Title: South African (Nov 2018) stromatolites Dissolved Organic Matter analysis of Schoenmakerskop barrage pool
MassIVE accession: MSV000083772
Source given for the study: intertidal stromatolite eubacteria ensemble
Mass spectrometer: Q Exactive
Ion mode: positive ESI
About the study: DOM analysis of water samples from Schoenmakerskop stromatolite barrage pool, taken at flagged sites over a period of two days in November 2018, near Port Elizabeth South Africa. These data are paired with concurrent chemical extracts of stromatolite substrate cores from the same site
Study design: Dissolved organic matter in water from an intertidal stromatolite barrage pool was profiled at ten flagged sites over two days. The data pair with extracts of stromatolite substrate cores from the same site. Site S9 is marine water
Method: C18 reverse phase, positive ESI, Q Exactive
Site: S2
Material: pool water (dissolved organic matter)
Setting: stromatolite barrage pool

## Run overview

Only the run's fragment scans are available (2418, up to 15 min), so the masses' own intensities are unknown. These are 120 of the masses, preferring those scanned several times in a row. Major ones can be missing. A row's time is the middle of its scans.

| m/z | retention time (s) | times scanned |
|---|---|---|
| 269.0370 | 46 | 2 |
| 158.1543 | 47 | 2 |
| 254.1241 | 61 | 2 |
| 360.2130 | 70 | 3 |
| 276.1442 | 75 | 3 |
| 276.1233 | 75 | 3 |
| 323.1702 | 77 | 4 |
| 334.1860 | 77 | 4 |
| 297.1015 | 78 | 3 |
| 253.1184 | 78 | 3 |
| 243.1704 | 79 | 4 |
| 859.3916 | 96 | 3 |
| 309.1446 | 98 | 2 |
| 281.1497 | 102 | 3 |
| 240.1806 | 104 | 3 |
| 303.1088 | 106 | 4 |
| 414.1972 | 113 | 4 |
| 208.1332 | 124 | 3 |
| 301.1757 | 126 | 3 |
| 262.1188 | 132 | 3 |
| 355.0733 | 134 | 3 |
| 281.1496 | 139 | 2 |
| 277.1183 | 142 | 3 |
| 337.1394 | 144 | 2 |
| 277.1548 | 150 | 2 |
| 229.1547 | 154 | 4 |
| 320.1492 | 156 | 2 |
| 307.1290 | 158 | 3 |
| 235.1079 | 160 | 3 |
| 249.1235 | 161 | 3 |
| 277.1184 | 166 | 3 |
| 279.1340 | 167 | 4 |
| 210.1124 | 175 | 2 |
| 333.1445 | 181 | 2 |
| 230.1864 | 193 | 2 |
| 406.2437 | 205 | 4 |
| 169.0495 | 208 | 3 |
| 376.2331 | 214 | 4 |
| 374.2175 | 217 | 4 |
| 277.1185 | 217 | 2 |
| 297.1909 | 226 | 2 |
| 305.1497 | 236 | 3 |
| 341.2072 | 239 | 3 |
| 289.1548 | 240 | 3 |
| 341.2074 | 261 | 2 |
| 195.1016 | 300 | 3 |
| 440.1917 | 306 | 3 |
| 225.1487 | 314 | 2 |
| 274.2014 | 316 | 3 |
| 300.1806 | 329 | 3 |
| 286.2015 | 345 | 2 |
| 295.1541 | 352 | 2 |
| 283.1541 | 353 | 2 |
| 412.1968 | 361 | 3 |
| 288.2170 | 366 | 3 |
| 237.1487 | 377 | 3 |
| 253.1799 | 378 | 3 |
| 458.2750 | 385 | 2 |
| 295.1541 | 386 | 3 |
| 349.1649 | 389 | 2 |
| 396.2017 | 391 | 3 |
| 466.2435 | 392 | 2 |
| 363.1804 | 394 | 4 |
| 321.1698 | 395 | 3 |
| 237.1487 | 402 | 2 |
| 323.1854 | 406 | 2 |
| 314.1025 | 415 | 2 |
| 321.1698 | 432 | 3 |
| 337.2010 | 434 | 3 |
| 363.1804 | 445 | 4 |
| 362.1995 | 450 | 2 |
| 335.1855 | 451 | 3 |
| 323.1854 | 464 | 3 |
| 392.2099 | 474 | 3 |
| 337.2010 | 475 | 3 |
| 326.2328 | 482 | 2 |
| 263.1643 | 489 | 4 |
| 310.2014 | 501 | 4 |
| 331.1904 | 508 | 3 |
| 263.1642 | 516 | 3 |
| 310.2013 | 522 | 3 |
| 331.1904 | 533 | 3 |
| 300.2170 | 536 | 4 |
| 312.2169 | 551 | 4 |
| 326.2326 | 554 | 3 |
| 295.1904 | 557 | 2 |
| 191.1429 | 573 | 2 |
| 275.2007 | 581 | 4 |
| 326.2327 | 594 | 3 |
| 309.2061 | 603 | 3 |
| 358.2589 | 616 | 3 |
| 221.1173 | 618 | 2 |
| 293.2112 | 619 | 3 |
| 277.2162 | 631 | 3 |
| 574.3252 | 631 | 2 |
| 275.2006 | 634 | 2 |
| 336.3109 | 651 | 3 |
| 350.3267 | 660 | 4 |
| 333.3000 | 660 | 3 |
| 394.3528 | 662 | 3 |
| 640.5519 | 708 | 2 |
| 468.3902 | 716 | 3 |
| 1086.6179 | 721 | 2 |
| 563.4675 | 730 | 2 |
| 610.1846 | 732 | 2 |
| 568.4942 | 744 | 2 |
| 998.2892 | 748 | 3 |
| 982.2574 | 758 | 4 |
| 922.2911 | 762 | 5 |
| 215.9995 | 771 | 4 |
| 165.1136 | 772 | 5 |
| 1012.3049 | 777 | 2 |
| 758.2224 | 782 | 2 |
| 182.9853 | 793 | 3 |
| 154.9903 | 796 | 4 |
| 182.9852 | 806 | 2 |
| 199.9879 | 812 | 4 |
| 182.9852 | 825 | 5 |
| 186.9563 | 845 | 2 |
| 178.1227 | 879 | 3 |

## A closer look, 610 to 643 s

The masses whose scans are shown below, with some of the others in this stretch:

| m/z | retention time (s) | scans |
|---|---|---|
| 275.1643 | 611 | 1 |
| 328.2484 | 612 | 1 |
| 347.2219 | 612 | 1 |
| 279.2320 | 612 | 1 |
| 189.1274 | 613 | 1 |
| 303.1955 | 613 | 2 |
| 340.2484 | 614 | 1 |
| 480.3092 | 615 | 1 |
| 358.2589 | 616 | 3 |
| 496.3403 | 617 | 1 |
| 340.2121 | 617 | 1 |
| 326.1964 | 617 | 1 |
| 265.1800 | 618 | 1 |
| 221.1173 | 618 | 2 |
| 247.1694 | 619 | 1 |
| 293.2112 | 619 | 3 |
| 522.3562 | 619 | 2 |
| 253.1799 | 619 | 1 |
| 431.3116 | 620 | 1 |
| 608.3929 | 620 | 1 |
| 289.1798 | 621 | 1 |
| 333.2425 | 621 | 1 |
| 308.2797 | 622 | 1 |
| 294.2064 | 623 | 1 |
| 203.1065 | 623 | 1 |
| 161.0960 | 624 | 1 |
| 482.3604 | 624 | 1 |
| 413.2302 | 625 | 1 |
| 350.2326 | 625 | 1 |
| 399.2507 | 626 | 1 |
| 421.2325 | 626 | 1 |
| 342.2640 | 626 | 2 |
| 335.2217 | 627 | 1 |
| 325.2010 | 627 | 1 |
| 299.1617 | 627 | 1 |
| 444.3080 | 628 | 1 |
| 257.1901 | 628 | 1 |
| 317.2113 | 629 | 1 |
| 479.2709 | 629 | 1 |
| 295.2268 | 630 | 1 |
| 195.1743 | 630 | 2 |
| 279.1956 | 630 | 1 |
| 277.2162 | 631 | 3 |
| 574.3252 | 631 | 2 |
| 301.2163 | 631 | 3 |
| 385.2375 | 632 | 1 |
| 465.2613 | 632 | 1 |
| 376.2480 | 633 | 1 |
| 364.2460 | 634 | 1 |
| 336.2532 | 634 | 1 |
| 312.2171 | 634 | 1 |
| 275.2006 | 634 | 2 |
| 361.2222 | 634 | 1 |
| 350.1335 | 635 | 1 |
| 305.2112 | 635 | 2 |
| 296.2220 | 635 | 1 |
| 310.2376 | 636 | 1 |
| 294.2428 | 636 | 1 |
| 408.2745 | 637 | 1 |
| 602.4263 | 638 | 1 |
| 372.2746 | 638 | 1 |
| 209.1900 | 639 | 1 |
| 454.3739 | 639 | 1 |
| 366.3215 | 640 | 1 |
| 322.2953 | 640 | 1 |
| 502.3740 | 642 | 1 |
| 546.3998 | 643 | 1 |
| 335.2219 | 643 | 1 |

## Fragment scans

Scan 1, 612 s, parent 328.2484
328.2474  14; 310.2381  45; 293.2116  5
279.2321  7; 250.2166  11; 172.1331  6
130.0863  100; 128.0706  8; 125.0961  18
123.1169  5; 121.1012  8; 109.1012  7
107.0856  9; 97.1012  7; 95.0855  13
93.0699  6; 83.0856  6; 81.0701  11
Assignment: Composition C18H34NO4+; not identified further.
Assigned peaks: 328.2474: C18H34NO4+ (precursor); 310.2381: C18H32NO3+ (loss of H2O); 293.2116: C18H29O3+ (loss of H2O + NH3); 250.2166: C16H28NO+ (loss of C2H6O3); 172.1331: C9H18NO2+ (loss of C9H16O2); 125.0961: C8H13O+; 123.1169: C9H15+; 109.1012: C8H13+; 107.0856: C8H11+; 97.1012: C7H13+; 95.0855: C7H11+; 93.0699: C7H9+; 83.0856: C6H11+; 81.0701: C6H9+

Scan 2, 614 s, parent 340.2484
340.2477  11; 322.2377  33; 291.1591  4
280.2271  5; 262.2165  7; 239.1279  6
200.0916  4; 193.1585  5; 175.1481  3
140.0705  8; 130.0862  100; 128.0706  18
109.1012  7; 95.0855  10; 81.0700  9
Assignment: C19H34NO4+; most likely C19H33NO4 as [M+H]+. No structure assigned. Class: Carboxylic acids and derivatives.
Assigned peaks: 340.2477: C19H34NO4+ (precursor); 322.2377: C19H32NO3+ (loss of H2O); 280.2271: C17H30NO2+ (loss of C2H4O2); 262.2165: C17H28NO+ (loss of C2H6O3); 239.1279: C13H19O4+ (loss of C6H15N); 200.0916: C9H14NO4+ (loss of C10H20); 193.1585: C13H21O+ (loss of C6H13NO3); 140.0705: C7H10NO2+; 130.0862: C6H12NO2+; 128.0706: C6H10NO2+; 109.1012: C8H13+; 95.0855: C7H11+; 81.0700: C6H9+

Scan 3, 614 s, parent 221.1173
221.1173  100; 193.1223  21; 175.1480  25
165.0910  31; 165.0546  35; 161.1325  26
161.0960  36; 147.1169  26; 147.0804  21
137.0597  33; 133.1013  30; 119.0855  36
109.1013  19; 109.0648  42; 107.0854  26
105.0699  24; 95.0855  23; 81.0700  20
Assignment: Composition C13H17O3+; not identified further.
Assigned peaks: 221.1173: C13H17O3+ (precursor); 193.1223: C12H17O2+ (loss of CO); 165.0910: C10H13O2+ (loss of C3H4O); 165.0546: C9H9O3+ (loss of C4H8); 161.0960: C11H13O+ (loss of C2H4O2); 147.1169: C11H15+ (loss of C2H2O3); 147.0804: C10H11O+ (loss of C3H6O2); 137.0597: C8H9O2+ (loss of C5H8O); 133.1013: C10H13+ (loss of C3H4O3); 119.0855: C9H11+ (loss of C4H6O3); 109.1013: C8H13+ (loss of C5H4O3); 109.0648: C7H9O+ (loss of C6H8O2); 107.0854: C8H11+ (loss of C5H6O3); 105.0699: C8H9+ (loss of C5H8O3); 95.0855: C7H11+ (loss of C6H6O3); 81.0700: C6H9+ (loss of C7H8O3)

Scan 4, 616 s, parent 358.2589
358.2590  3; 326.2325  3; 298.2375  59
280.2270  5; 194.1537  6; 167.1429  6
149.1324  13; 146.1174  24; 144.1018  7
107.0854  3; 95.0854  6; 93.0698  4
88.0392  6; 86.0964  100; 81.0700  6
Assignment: Composition C19H36NO5+; not identified further. Class: Carboxylic acids and derivatives.
Assigned peaks: 358.2590: C19H36NO5+ (precursor); 298.2375: C17H32NO3+ (loss of C2H4O2); 280.2270: C17H30NO2+ (loss of C2H6O3); 194.1537: C12H20NO+ (loss of C7H16O4); 167.1429: C11H19O+ (loss of C8H17NO4); 149.1324: C11H17+; 146.1174: C7H16NO2+; 144.1018: C7H14NO2+; 95.0854: C7H11+; 88.0392: C3H6NO2+; 86.0964: C5H12N+; 81.0700: C6H9+

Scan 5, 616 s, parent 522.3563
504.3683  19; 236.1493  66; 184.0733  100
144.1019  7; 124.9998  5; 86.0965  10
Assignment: Composition C26H53NO7P+; not identified further.
Assigned peaks: 184.0733: C5H15NO4P+; 144.1019: C7H14NO2+; 124.9998: C2H6O4P+; 86.0965: C5H12N+

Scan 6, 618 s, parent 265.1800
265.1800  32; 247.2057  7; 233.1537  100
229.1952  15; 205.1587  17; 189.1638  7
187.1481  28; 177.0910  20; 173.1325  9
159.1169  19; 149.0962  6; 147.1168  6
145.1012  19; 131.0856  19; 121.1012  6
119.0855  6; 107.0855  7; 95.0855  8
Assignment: Level 3: related to the [M+H-2H2O]+ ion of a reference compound, COC(=O)C1=CC(O)C23OC1CC2(C)CCC(C(C)C)O3, with +H4 (+4.0313 Da). 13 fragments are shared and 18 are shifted. That gives C16H25O3+. The formula is firmer than the structure.
Assigned peaks: 265.1800: C16H25O3+ (precursor); 233.1537: C15H21O2+ (loss of CH4O); 205.1587: C14H21O+ (loss of C2H4O2); 189.1638: C14H21+ (loss of C2H4O3); 187.1481: C14H19+ (loss of C2H6O3); 177.0910: C11H13O2+ (loss of C5H12O); 173.1325: C13H17+ (loss of C3H8O3); 159.1169: C12H15+ (loss of C4H10O3); 149.0962: C10H13O+ (loss of C6H12O2); 147.1168: C11H15+ (loss of C5H10O3); 145.1012: C11H13+ (loss of C5H12O3); 131.0856: C10H11+ (loss of C6H14O3); 119.0855: C9H11+ (loss of C7H14O3); 107.0855: C8H11+ (loss of C8H14O3); 95.0855: C7H11+ (loss of C9H14O3)

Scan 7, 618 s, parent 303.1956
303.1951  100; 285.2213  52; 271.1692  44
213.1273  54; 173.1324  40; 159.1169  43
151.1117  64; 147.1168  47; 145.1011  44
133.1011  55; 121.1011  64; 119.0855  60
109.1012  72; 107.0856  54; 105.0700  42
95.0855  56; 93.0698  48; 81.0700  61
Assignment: Composition C19H27O3+; not identified further.
Assigned peaks: 303.1951: C19H27O3+ (precursor); 271.1692: C18H23O2+ (loss of CH4O); 213.1273: C15H17O+ (loss of C4H10O2); 173.1324: C13H17+ (loss of C6H10O3); 159.1169: C12H15+ (loss of C7H12O3); 151.1117: C10H15O+ (loss of C9H12O2); 147.1168: C11H15+ (loss of C8H12O3); 145.1011: C11H13+ (loss of C8H14O3); 133.1011: C10H13+ (loss of C9H14O3); 119.0855: C9H11+ (loss of C10H16O3); 109.1012: C8H13+ (loss of C11H14O3); 107.0856: C8H11+ (loss of C11H16O3); 105.0700: C8H9+ (loss of C11H18O3); 95.0855: C7H11+; 93.0698: C7H9+; 81.0700: C6H9+

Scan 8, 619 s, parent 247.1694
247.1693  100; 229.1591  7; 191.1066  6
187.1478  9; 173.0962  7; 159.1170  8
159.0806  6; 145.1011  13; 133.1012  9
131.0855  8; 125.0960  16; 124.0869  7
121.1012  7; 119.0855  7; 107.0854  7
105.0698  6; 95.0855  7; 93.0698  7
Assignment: Composition C16H23O2+; not identified further.
Assigned peaks: 247.1693: C16H23O2+ (precursor); 229.1591: C16H21O+ (loss of H2O); 191.1066: C12H15O2+ (loss of C4H8); 187.1478: C14H19+ (loss of C2H4O2); 173.0962: C12H13O+ (loss of C4H10O); 159.1170: C12H15+ (loss of C4H8O2); 159.0806: C11H11O+ (loss of C5H12O); 145.1011: C11H13+ (loss of C5H10O2); 133.1012: C10H13+ (loss of C6H10O2); 131.0855: C10H11+ (loss of C6H12O2); 125.0960: C8H13O+ (loss of C8H10O); 119.0855: C9H11+ (loss of C7H12O2); 107.0854: C8H11+ (loss of C8H12O2); 105.0698: C8H9+ (loss of C8H14O2); 95.0855: C7H11+ (loss of C9H12O2); 93.0698: C7H9+ (loss of C9H14O2)

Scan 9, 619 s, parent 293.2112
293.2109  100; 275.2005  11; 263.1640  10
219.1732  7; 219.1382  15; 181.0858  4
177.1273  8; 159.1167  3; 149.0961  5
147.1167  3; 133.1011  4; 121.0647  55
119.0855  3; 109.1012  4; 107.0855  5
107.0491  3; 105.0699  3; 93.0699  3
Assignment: Composition C18H29O3+; not identified further.
Assigned peaks: 293.2109: C18H29O3+ (precursor); 275.2005: C18H27O2+ (loss of H2O); 263.1640: C16H23O3+ (loss of C2H6); 219.1382: C14H19O2+ (loss of C4H10O); 181.0858: C10H13O3+ (loss of C8H16); 177.1273: C12H17O+ (loss of C6H12O2); 159.1167: C12H15+ (loss of C6H14O3); 149.0961: C10H13O+ (loss of C8H16O2); 147.1167: C11H15+ (loss of C7H14O3); 133.1011: C10H13+ (loss of C8H16O3); 121.0647: C8H9O+ (loss of C10H20O2); 119.0855: C9H11+ (loss of C9H18O3); 109.1012: C8H13+ (loss of C10H16O3); 107.0855: C8H11+ (loss of C10H18O3); 107.0491: C7H7O+ (loss of C11H22O2); 105.0699: C8H9+ (loss of C10H20O3); 93.0699: C7H9+

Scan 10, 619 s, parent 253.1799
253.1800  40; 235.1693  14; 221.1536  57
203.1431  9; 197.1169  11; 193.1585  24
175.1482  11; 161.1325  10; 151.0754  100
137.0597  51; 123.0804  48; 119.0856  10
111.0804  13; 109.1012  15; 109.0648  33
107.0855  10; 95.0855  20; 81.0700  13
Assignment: Composition C15H25O3+; not identified further.
Assigned peaks: 253.1800: C15H25O3+ (precursor); 235.1693: C15H23O2+ (loss of H2O); 221.1536: C14H21O2+ (loss of CH4O); 203.1431: C14H19O+; 197.1169: C11H17O3+ (loss of C4H8); 193.1585: C13H21O+ (loss of C2H4O2); 175.1482: C13H19+ (loss of C2H6O3); 161.1325: C12H17+ (loss of C3H8O3); 151.0754: C9H11O2+ (loss of C6H14O); 137.0597: C8H9O2+ (loss of C7H16O); 123.0804: C8H11O+ (loss of C7H14O2); 119.0856: C9H11+ (loss of C6H14O3); 111.0804: C7H11O+ (loss of C8H14O2); 109.1012: C8H13+ (loss of C7H12O3); 109.0648: C7H9O+ (loss of C8H16O2); 107.0855: C8H11+ (loss of C7H14O3); 95.0855: C7H11+ (loss of C8H14O3); 81.0700: C6H9+ (loss of C9H16O3)

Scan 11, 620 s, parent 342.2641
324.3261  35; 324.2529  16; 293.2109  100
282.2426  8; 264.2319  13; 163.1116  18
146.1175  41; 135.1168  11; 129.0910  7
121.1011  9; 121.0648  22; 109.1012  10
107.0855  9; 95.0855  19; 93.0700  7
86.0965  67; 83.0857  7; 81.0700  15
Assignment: Tentative composition C19H36NO4+.
Assigned peaks: 324.2529: C19H34NO3+ (loss of H2O); 293.2109: C18H29O3+; 282.2426: C17H32NO2+ (loss of C2H4O2); 264.2319: C17H30NO+ (loss of C2H6O3); 163.1116: C11H15O+; 146.1175: C7H16NO2+ (loss of C12H20O2); 135.1168: C10H15+; 129.0910: C7H13O2+; 121.0648: C8H9O+; 109.1012: C8H13+; 107.0855: C8H11+; 95.0855: C7H11+; 93.0700: C7H9+; 86.0965: C5H12N+; 83.0857: C6H11+; 81.0700: C6H9+

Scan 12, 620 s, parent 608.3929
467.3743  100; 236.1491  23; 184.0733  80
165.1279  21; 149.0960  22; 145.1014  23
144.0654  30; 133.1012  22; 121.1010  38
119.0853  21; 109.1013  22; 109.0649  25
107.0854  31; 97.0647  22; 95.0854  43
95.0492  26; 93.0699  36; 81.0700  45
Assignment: Composition C30H59NO9P+; not identified further. A better scan would help confirm this.
Assigned peaks: 467.3743: C28H51O5+ (loss of C2H8NO4P); 236.1491: C10H22NO5+; 184.0733: C5H15NO4P+; 165.1279: C11H17O+; 149.0960: C10H13O+; 145.1014: C11H13+; 144.0654: C6H10NO3+; 133.1012: C10H13+; 119.0853: C9H11+; 109.1013: C8H13+; 109.0649: C7H9O+; 107.0854: C8H11+; 97.0647: C6H9O+; 95.0854: C7H11+; 95.0492: C6H7O+; 93.0699: C7H9+; 81.0700: C6H9+

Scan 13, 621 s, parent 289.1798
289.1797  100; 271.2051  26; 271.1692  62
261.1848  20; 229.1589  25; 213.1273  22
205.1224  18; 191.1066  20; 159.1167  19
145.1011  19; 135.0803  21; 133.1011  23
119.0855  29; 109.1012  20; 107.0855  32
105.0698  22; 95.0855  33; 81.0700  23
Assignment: Composition C18H25O3+; not identified further.
Assigned peaks: 289.1797: C18H25O3+ (precursor); 271.1692: C18H23O2+ (loss of H2O); 261.1848: C17H25O2+ (loss of CO); 229.1589: C16H21O+ (loss of C2H4O2); 213.1273: C15H17O+ (loss of C3H8O2); 205.1224: C13H17O2+ (loss of C5H8O); 191.1066: C12H15O2+ (loss of C6H10O); 159.1167: C12H15+ (loss of C6H10O3); 145.1011: C11H13+ (loss of C7H12O3); 135.0803: C9H11O+ (loss of C9H14O2); 133.1011: C10H13+ (loss of C8H12O3); 119.0855: C9H11+ (loss of C9H14O3); 109.1012: C8H13+ (loss of C10H12O3); 107.0855: C8H11+ (loss of C10H14O3); 105.0698: C8H9+ (loss of C10H16O3); 95.0855: C7H11+ (loss of C11H14O3); 81.0700: C6H9+

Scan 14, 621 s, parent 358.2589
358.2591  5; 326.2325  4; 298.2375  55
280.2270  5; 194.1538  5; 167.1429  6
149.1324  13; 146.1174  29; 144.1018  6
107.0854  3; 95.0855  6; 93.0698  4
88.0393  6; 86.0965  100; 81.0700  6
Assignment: Composition C19H36NO5+; not identified further. Class: Carboxylic acids and derivatives.
Assigned peaks: 358.2591: C19H36NO5+ (precursor); 298.2375: C17H32NO3+ (loss of C2H4O2); 280.2270: C17H30NO2+ (loss of C2H6O3); 194.1538: C12H20NO+ (loss of C7H16O4); 167.1429: C11H19O+ (loss of C8H17NO4); 149.1324: C11H17+; 146.1174: C7H16NO2+; 144.1018: C7H14NO2+; 95.0855: C7H11+; 88.0393: C3H6NO2+; 86.0965: C5H12N+; 81.0700: C6H9+

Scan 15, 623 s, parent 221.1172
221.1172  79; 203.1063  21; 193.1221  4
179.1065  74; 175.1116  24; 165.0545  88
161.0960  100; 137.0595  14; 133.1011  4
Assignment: Composition C13H17O3+; not identified further.
Assigned peaks: 221.1172: C13H17O3+ (precursor); 203.1063: C13H15O2+ (loss of H2O); 193.1221: C12H17O2+ (loss of CO); 179.1065: C11H15O2+ (loss of C2H2O); 175.1116: C12H15O+ (loss of CH2O2); 165.0545: C9H9O3+ (loss of C4H8); 161.0960: C11H13O+ (loss of C2H4O2); 137.0595: C8H9O2+ (loss of C5H8O)

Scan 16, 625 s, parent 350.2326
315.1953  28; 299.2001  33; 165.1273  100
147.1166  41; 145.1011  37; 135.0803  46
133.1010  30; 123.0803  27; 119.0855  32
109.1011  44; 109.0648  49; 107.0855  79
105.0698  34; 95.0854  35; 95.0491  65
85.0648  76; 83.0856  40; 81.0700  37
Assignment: C20H32NO4+; most likely C20H28O4 as [M+NH4]+. No structure assigned.
Assigned peaks: 315.1953: C20H27O3+ (loss of H2O + NH3); 165.1273: C11H17O+ (loss of C9H15NO3); 147.1166: C11H15+; 145.1011: C11H13+; 135.0803: C9H11O+; 133.1010: C10H13+; 123.0803: C8H11O+; 119.0855: C9H11+; 109.1011: C8H13+; 109.0648: C7H9O+; 107.0855: C8H11+; 105.0698: C8H9+; 95.0854: C7H11+; 95.0491: C6H7O+; 85.0648: C5H9O+; 83.0856: C6H11+; 81.0700: C6H9+

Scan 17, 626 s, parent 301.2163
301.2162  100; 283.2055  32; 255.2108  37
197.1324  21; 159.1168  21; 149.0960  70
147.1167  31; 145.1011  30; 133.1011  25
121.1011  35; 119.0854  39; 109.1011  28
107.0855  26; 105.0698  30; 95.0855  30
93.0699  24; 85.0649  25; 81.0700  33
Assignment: Composition C20H29O2+; not identified further.
Assigned peaks: 301.2162: C20H29O2+ (precursor); 283.2055: C20H27O+ (loss of H2O); 255.2108: C19H27+ (loss of CH2O2); 197.1324: C15H17+ (loss of C5H12O2); 159.1168: C12H15+ (loss of C8H14O2); 149.0960: C10H13O+ (loss of C10H16O); 147.1167: C11H15+ (loss of C9H14O2); 145.1011: C11H13+ (loss of C9H16O2); 133.1011: C10H13+ (loss of C10H16O2); 119.0854: C9H11+ (loss of C11H18O2); 109.1011: C8H13+ (loss of C12H16O2); 107.0855: C8H11+ (loss of C12H18O2); 105.0698: C8H9+ (loss of C12H20O2); 95.0855: C7H11+; 93.0699: C7H9+; 85.0649: C5H9O+; 81.0700: C6H9+

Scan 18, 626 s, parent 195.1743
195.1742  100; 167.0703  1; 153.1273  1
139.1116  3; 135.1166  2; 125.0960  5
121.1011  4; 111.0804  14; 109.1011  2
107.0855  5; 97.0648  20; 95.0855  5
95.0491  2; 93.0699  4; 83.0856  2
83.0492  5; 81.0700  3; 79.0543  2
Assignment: C13H23O+; most likely C13H22O as [M+H]+. No structure assigned.
Assigned peaks: 195.1742: C13H23O+ (precursor); 153.1273: C10H17O+ (loss of C3H6); 139.1116: C9H15O+ (loss of C4H8); 135.1166: C10H15+ (loss of C3H8O); 125.0960: C8H13O+ (loss of C5H10); 111.0804: C7H11O+ (loss of C6H12); 109.1011: C8H13+ (loss of C5H10O); 107.0855: C8H11+ (loss of C5H12O); 97.0648: C6H9O+ (loss of C7H14); 95.0855: C7H11+ (loss of C6H12O); 95.0491: C6H7O+ (loss of C7H16); 93.0699: C7H9+ (loss of C6H14O); 83.0856: C6H11+ (loss of C7H12O); 83.0492: C5H7O+ (loss of C8H16); 81.0700: C6H9+ (loss of C7H14O); 79.0543: C6H7+ (loss of C7H16O)
Structure candidates for C13H22O [M+H]+, most likely first: 3-octylcyclopent-2-en-1-one, CCCCCCCCC1=CC(=O)CC1 (0.14); 3-heptylcyclohex-2-en-1-one, CCCCCCCC1=CC(=O)CCC1 (0.07); 2-octylcyclopent-2-en-1-one, CCCCCCCCC1=CCCC1=O (0.05); 4-heptylcyclohex-3-en-1-one, CCCCCCCC1=CCC(=O)CC1 (0.03); none of these (0.71)

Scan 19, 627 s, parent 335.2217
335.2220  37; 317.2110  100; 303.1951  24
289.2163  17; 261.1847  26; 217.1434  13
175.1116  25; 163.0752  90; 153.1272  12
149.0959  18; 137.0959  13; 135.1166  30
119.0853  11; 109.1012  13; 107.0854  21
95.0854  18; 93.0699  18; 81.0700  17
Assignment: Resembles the [M+H-2H2O]+ spectrum of FA 18:2;O3 (m/z 293.2111); the precursor differs by +C2H2O. 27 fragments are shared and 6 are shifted. That gives C20H31O4+. The formula is firmer than the structure.
Assigned peaks: 335.2220: C20H31O4+ (precursor); 317.2110: C20H29O3+ (loss of H2O); 289.2163: C19H29O2+ (loss of CH2O2); 175.1116: C12H15O+ (loss of C8H16O3); 163.0752: C10H11O2+ (loss of C10H20O2); 149.0959: C10H13O+ (loss of C10H18O3); 137.0959: C9H13O+ (loss of C11H18O3); 135.1166: C10H15+; 119.0853: C9H11+; 109.1012: C8H13+; 107.0854: C8H11+; 95.0854: C7H11+; 93.0699: C7H9+; 81.0700: C6H9+

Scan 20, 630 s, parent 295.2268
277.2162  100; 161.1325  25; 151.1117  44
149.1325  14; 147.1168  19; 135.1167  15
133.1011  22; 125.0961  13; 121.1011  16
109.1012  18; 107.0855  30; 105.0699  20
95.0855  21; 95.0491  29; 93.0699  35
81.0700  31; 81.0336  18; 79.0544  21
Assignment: A weak lead: FA 18:3;O, C18H30O3, [M+H]+.
Assigned peaks: 277.2162: C18H29O2+ (loss of H2O); 161.1325: C12H17+ (loss of C6H14O3); 151.1117: C10H15O+ (loss of C8H16O2); 149.1325: C11H17+ (loss of C7H14O3); 147.1168: C11H15+ (loss of C7H16O3); 135.1167: C10H15+ (loss of C8H16O3); 133.1011: C10H13+ (loss of C8H18O3); 125.0961: C8H13O+ (loss of C10H18O2); 109.1012: C8H13+ (loss of C10H18O3); 107.0855: C8H11+ (loss of C10H20O3); 105.0699: C8H9+ (loss of C10H22O3); 95.0855: C7H11+; 95.0491: C6H7O+; 93.0699: C7H9+; 81.0700: C6H9+; 81.0336: C5H5O+; 79.0544: C6H7+

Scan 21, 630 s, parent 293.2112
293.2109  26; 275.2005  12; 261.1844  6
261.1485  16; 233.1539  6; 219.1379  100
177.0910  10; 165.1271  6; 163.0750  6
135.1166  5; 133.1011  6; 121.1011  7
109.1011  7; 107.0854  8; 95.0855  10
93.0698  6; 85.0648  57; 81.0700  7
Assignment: Composition C18H29O3+; not identified further.
Assigned peaks: 293.2109: C18H29O3+ (precursor); 275.2005: C18H27O2+ (loss of H2O); 261.1844: C17H25O2+ (loss of CH4O); 233.1539: C15H21O2+ (loss of C3H8O); 219.1379: C14H19O2+ (loss of C4H10O); 177.0910: C11H13O2+ (loss of C7H16O); 165.1271: C11H17O+ (loss of C7H12O2); 163.0750: C10H11O2+ (loss of C8H18O); 135.1166: C10H15+ (loss of C8H14O3); 133.1011: C10H13+ (loss of C8H16O3); 109.1011: C8H13+ (loss of C10H16O3); 107.0854: C8H11+ (loss of C10H18O3); 95.0855: C7H11+ (loss of C11H18O3); 93.0698: C7H9+; 85.0648: C5H9O+; 81.0700: C6H9+

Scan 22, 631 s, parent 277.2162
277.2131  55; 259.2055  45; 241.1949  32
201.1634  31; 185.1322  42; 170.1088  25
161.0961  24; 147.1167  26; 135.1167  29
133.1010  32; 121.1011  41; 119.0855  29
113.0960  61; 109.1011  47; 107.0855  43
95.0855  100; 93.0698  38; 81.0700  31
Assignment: Comes out with scan 20, and together they fit one molecule, C18H30O3, as [M+H]+ there and [M+H-H2O]+ here. So this ion is probably C18H29O2+.
Assigned peaks: 277.2131: C18H29O2+ (precursor); 259.2055: C18H27O+ (loss of H2O); 241.1949: C18H25+ (loss of 2 H2O); 201.1634: C15H21+ (loss of C3H8O2); 161.0961: C11H13O+ (loss of C7H16O); 147.1167: C11H15+ (loss of C7H14O2); 135.1167: C10H15+ (loss of C8H14O2); 133.1010: C10H13+ (loss of C8H16O2); 119.0855: C9H11+ (loss of C9H18O2); 113.0960: C7H13O+ (loss of C11H16O); 109.1011: C8H13+ (loss of C10H16O2); 107.0855: C8H11+ (loss of C10H18O2); 95.0855: C7H11+ (loss of C11H18O2); 93.0698: C7H9+ (loss of C11H20O2); 81.0700: C6H9+ (loss of C12H20O2)

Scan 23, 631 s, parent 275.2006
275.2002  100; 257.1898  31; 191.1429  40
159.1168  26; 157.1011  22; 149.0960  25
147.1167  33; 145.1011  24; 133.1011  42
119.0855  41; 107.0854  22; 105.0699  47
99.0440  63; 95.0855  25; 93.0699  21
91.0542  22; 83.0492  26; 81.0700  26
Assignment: Composition C18H27O2+; not identified further.
Assigned peaks: 275.2002: C18H27O2+ (precursor); 257.1898: C18H25O+ (loss of H2O); 191.1429: C13H19O+ (loss of C5H8O); 159.1168: C12H15+ (loss of C6H12O2); 157.1011: C12H13+ (loss of C6H14O2); 149.0960: C10H13O+ (loss of C8H14O); 147.1167: C11H15+ (loss of C7H12O2); 145.1011: C11H13+ (loss of C7H14O2); 133.1011: C10H13+ (loss of C8H14O2); 119.0855: C9H11+ (loss of C9H16O2); 107.0854: C8H11+ (loss of C10H16O2); 105.0699: C8H9+ (loss of C10H18O2); 99.0440: C5H7O2+ (loss of C13H20); 95.0855: C7H11+ (loss of C11H16O2); 93.0699: C7H9+ (loss of C11H18O2); 91.0542: C7H7+ (loss of C11H20O2); 83.0492: C5H7O+ (loss of C13H20O); 81.0700: C6H9+ (loss of C12H18O2)

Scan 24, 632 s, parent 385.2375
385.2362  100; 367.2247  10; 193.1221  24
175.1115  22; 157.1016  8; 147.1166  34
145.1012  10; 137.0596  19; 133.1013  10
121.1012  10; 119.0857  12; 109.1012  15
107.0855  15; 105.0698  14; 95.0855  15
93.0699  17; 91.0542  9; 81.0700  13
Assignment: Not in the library, but it fragments like a known compound (CC1(C(=O)O)CCC2(C)CCC3(C)C(=C2C1)CC(=O)C1C2(C)CCC(=O)C(C)(C)C2CCC13C) offset by -84.0939 = -C6H12. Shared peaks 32, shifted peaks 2. Ion C24H33O4+, neutral C24H32O4. The link is tentative.
Assigned peaks: 385.2362: C24H33O4+ (precursor); 175.1115: C12H15O+; 157.1016: C12H13+; 147.1166: C11H15+; 145.1012: C11H13+; 133.1013: C10H13+; 119.0857: C9H11+; 109.1012: C8H13+; 107.0855: C8H11+; 105.0698: C8H9+; 95.0855: C7H11+; 93.0699: C7H9+; 91.0542: C7H7+; 81.0700: C6H9+

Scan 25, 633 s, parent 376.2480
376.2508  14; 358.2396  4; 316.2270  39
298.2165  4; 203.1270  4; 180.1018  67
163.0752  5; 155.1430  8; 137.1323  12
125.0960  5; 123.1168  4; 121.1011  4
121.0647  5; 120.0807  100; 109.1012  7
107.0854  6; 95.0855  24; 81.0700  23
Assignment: Composition C22H34NO4+; not identified further. Class: Carboxylic acids and derivatives.
Assigned peaks: 376.2508: C22H34NO4+ (precursor); 316.2270: C20H30NO2+ (loss of C2H4O2); 298.2165: C20H28NO+ (loss of C2H6O3); 180.1018: C10H14NO2+ (loss of C12H20O2); 163.0752: C10H11O2+; 155.1430: C10H19O+; 137.1323: C10H17+; 125.0960: C8H13O+; 123.1168: C9H15+; 121.0647: C8H9O+; 120.0807: C8H10N+; 109.1012: C8H13+; 107.0854: C8H11+; 95.0855: C7H11+; 81.0700: C6H9+

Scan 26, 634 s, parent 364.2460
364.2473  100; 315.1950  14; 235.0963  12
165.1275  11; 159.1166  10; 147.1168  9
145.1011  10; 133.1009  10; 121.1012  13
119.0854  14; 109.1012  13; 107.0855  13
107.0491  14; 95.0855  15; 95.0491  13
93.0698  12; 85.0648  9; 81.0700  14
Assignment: Tentative composition C19H35NNaO4+. Another ion of the same compound would help confirm this.
Assigned peaks: 364.2473: C19H35NNaO4+ (precursor); 165.1275: C11H17O+ (loss of C8H18NNaO3); 159.1166: C12H15+; 147.1168: C11H15+; 145.1011: C11H13+; 133.1009: C10H13+; 119.0854: C9H11+; 109.1012: C8H13+; 107.0855: C8H11+; 107.0491: C7H7O+; 95.0855: C7H11+; 95.0491: C6H7O+; 93.0698: C7H9+; 85.0648: C5H9O+; 81.0700: C6H9+

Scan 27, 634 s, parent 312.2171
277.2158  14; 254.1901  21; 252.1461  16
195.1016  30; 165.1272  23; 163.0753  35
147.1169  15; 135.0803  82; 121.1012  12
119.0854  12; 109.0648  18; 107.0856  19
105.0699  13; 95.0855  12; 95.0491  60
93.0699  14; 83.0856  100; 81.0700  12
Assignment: C17H30NO4+; most likely C17H26O4 as [M+NH4]+. No structure assigned.
Assigned peaks: 195.1016: C11H15O3+ (loss of C6H15NO); 165.1272: C11H17O+ (loss of C6H13NO3); 163.0753: C10H11O2+; 147.1169: C11H15+ (loss of C6H15NO4); 135.0803: C9H11O+ (loss of C8H19NO3); 119.0854: C9H11+ (loss of C8H19NO4); 109.0648: C7H9O+; 107.0856: C8H11+; 105.0699: C8H9+; 95.0855: C7H11+; 95.0491: C6H7O+; 93.0699: C7H9+; 83.0856: C6H11+; 81.0700: C6H9+

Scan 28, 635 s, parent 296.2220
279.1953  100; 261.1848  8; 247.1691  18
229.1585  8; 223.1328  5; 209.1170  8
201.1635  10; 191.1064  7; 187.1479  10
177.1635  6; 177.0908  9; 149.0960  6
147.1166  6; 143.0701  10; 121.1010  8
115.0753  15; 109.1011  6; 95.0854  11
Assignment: Composition C17H30NO3+; not identified further.
Assigned peaks: 279.1953: C17H27O3+ (loss of NH3); 261.1848: C17H25O2+ (loss of H2O + NH3); 247.1691: C16H23O2+; 229.1585: C16H21O+; 223.1328: C13H19O3+ (loss of C4H11N); 209.1170: C12H17O3+ (loss of C5H13N); 201.1635: C15H21+; 187.1479: C14H19+; 177.1635: C13H21+ (loss of C4H9NO3); 149.0960: C10H13O+ (loss of C7H17NO2); 147.1166: C11H15+ (loss of C6H15NO3); 143.0701: C7H11O3+ (loss of C10H19N); 115.0753: C6H11O2+ (loss of C11H19NO); 109.1011: C8H13+ (loss of C9H17NO3); 95.0854: C7H11+

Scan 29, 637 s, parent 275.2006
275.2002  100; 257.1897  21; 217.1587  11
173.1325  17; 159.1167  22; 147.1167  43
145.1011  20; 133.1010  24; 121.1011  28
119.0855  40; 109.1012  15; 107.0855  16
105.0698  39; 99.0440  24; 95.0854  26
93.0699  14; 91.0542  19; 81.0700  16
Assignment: Composition C18H27O2+; not identified further.
Assigned peaks: 275.2002: C18H27O2+ (precursor); 257.1897: C18H25O+ (loss of H2O); 217.1587: C15H21O+ (loss of C3H6O); 173.1325: C13H17+ (loss of C5H10O2); 159.1167: C12H15+ (loss of C6H12O2); 147.1167: C11H15+ (loss of C7H12O2); 145.1011: C11H13+ (loss of C7H14O2); 133.1010: C10H13+ (loss of C8H14O2); 119.0855: C9H11+ (loss of C9H16O2); 109.1012: C8H13+ (loss of C10H14O2); 107.0855: C8H11+ (loss of C10H16O2); 105.0698: C8H9+ (loss of C10H18O2); 99.0440: C5H7O2+ (loss of C13H20); 95.0854: C7H11+ (loss of C11H16O2); 93.0699: C7H9+ (loss of C11H18O2); 91.0542: C7H7+ (loss of C11H20O2); 81.0700: C6H9+ (loss of C12H18O2)

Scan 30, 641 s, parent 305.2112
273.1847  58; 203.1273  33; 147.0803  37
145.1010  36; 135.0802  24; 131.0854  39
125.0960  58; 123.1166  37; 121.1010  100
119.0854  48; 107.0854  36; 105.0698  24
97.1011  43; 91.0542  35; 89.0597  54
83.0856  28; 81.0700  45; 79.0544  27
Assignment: Composition C19H29O3+; not identified further.
Assigned peaks: 273.1847: C18H25O2+ (loss of CH4O); 147.0803: C10H11O+ (loss of C9H18O2); 145.1010: C11H13+ (loss of C8H16O3); 135.0802: C9H11O+ (loss of C10H18O2); 131.0854: C10H11+ (loss of C9H18O3); 125.0960: C8H13O+ (loss of C11H16O2); 123.1166: C9H15+ (loss of C10H14O3); 119.0854: C9H11+ (loss of C10H18O3); 107.0854: C8H11+ (loss of C11H18O3); 105.0698: C8H9+; 97.1011: C7H13+; 91.0542: C7H7+; 83.0856: C6H11+; 81.0700: C6H9+; 79.0544: C6H7+

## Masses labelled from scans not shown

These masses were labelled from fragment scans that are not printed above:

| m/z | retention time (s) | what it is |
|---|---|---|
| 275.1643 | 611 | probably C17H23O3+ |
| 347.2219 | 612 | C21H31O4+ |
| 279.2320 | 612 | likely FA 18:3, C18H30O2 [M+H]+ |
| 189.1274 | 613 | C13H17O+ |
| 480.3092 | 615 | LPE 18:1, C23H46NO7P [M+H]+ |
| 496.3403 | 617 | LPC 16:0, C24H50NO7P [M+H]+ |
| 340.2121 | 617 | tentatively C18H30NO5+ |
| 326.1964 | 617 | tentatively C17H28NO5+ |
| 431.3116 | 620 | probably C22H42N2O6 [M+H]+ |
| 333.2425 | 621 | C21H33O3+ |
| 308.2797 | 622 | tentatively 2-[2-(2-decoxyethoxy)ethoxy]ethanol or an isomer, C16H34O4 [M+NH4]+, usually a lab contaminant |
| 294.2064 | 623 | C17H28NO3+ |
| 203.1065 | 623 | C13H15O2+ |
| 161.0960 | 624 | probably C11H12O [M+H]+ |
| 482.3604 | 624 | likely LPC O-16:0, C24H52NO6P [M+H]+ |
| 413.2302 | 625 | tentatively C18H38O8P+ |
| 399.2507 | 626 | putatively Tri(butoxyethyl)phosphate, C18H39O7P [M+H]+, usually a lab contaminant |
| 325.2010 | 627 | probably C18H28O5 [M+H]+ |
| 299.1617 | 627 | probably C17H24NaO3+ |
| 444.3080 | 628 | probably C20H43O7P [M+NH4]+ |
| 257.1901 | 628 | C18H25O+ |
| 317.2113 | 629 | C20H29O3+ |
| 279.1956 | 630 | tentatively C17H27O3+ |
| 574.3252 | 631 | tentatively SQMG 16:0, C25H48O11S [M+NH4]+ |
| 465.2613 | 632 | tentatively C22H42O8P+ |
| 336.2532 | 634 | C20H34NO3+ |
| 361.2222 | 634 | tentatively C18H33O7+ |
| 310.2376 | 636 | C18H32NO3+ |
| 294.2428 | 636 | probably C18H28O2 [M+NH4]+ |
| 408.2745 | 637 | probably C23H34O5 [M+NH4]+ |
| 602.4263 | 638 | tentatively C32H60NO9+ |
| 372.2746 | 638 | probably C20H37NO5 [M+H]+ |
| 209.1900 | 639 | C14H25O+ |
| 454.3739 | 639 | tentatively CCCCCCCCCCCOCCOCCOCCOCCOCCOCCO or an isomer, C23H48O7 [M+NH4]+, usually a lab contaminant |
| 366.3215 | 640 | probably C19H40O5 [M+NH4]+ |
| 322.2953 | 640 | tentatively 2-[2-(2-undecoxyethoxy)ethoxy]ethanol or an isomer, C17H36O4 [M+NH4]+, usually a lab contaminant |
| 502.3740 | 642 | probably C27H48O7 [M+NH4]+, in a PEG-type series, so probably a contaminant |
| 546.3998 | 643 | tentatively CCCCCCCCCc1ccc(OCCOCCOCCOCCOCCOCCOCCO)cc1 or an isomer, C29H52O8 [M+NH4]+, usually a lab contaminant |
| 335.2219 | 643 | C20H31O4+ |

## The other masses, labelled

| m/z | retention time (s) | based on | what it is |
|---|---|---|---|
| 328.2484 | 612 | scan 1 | C18H34NO4+ |
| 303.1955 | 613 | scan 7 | C19H27O3+ |
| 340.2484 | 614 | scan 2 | probably C19H33NO4 [M+H]+ |
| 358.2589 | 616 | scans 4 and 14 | C19H36NO5+ |
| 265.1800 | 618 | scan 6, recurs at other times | C16H25O3+ (perhaps background, or a peak's tail) |
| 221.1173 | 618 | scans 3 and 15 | C13H17O3+ |
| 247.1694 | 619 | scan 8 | C16H23O2+ |
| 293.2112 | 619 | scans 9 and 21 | C18H29O3+ |
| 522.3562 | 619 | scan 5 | C26H53NO7P+ |
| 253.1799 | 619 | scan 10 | C15H25O3+ |
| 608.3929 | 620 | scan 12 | probably C30H59NO9P+ |
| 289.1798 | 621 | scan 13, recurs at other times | C18H25O3+ (perhaps background, or a peak's tail) |
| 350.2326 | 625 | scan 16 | probably C20H28O4 [M+NH4]+ |
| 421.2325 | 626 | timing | probably [M+Na]+ of the molecule that gives 399.2507 (putatively Tri(butoxyethyl)phosphate), usually a lab contaminant |
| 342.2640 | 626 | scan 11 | tentatively C19H36NO4+ |
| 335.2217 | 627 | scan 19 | C20H31O4+ |
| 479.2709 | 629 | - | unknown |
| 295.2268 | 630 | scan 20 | tentatively FA 18:3;O, C18H30O3 [M+H]+ |
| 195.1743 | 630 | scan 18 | probably C13H22O [M+H]+ |
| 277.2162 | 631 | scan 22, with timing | probably [M+H-H2O]+ of the molecule that gives 295.2268 (tentatively FA 18:3;O) |
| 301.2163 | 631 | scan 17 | C20H29O2+ |
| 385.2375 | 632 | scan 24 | C24H33O4+ |
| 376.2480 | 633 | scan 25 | C22H34NO4+ |
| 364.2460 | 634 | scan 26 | tentatively C19H35NNaO4+ |
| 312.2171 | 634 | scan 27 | probably C17H26O4 [M+NH4]+ |
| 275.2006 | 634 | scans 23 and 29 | C18H27O2+ |
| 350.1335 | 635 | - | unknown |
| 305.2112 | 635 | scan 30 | C19H29O3+ |
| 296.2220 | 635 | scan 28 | C17H30NO3+ |

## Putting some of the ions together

- At 626 s, 2 masses probably come from one molecule, putatively Tri(butoxyethyl)phosphate (C18H39O7P), usually a lab contaminant: 399.2507 [M+H]+ and 421.2325 [M+Na]+.
- At 630 s, 2 masses probably come from one molecule, tentatively FA 18:3;O (C18H30O3): 295.2268 [M+H]+ and 277.2162 [M+H-H2O]+.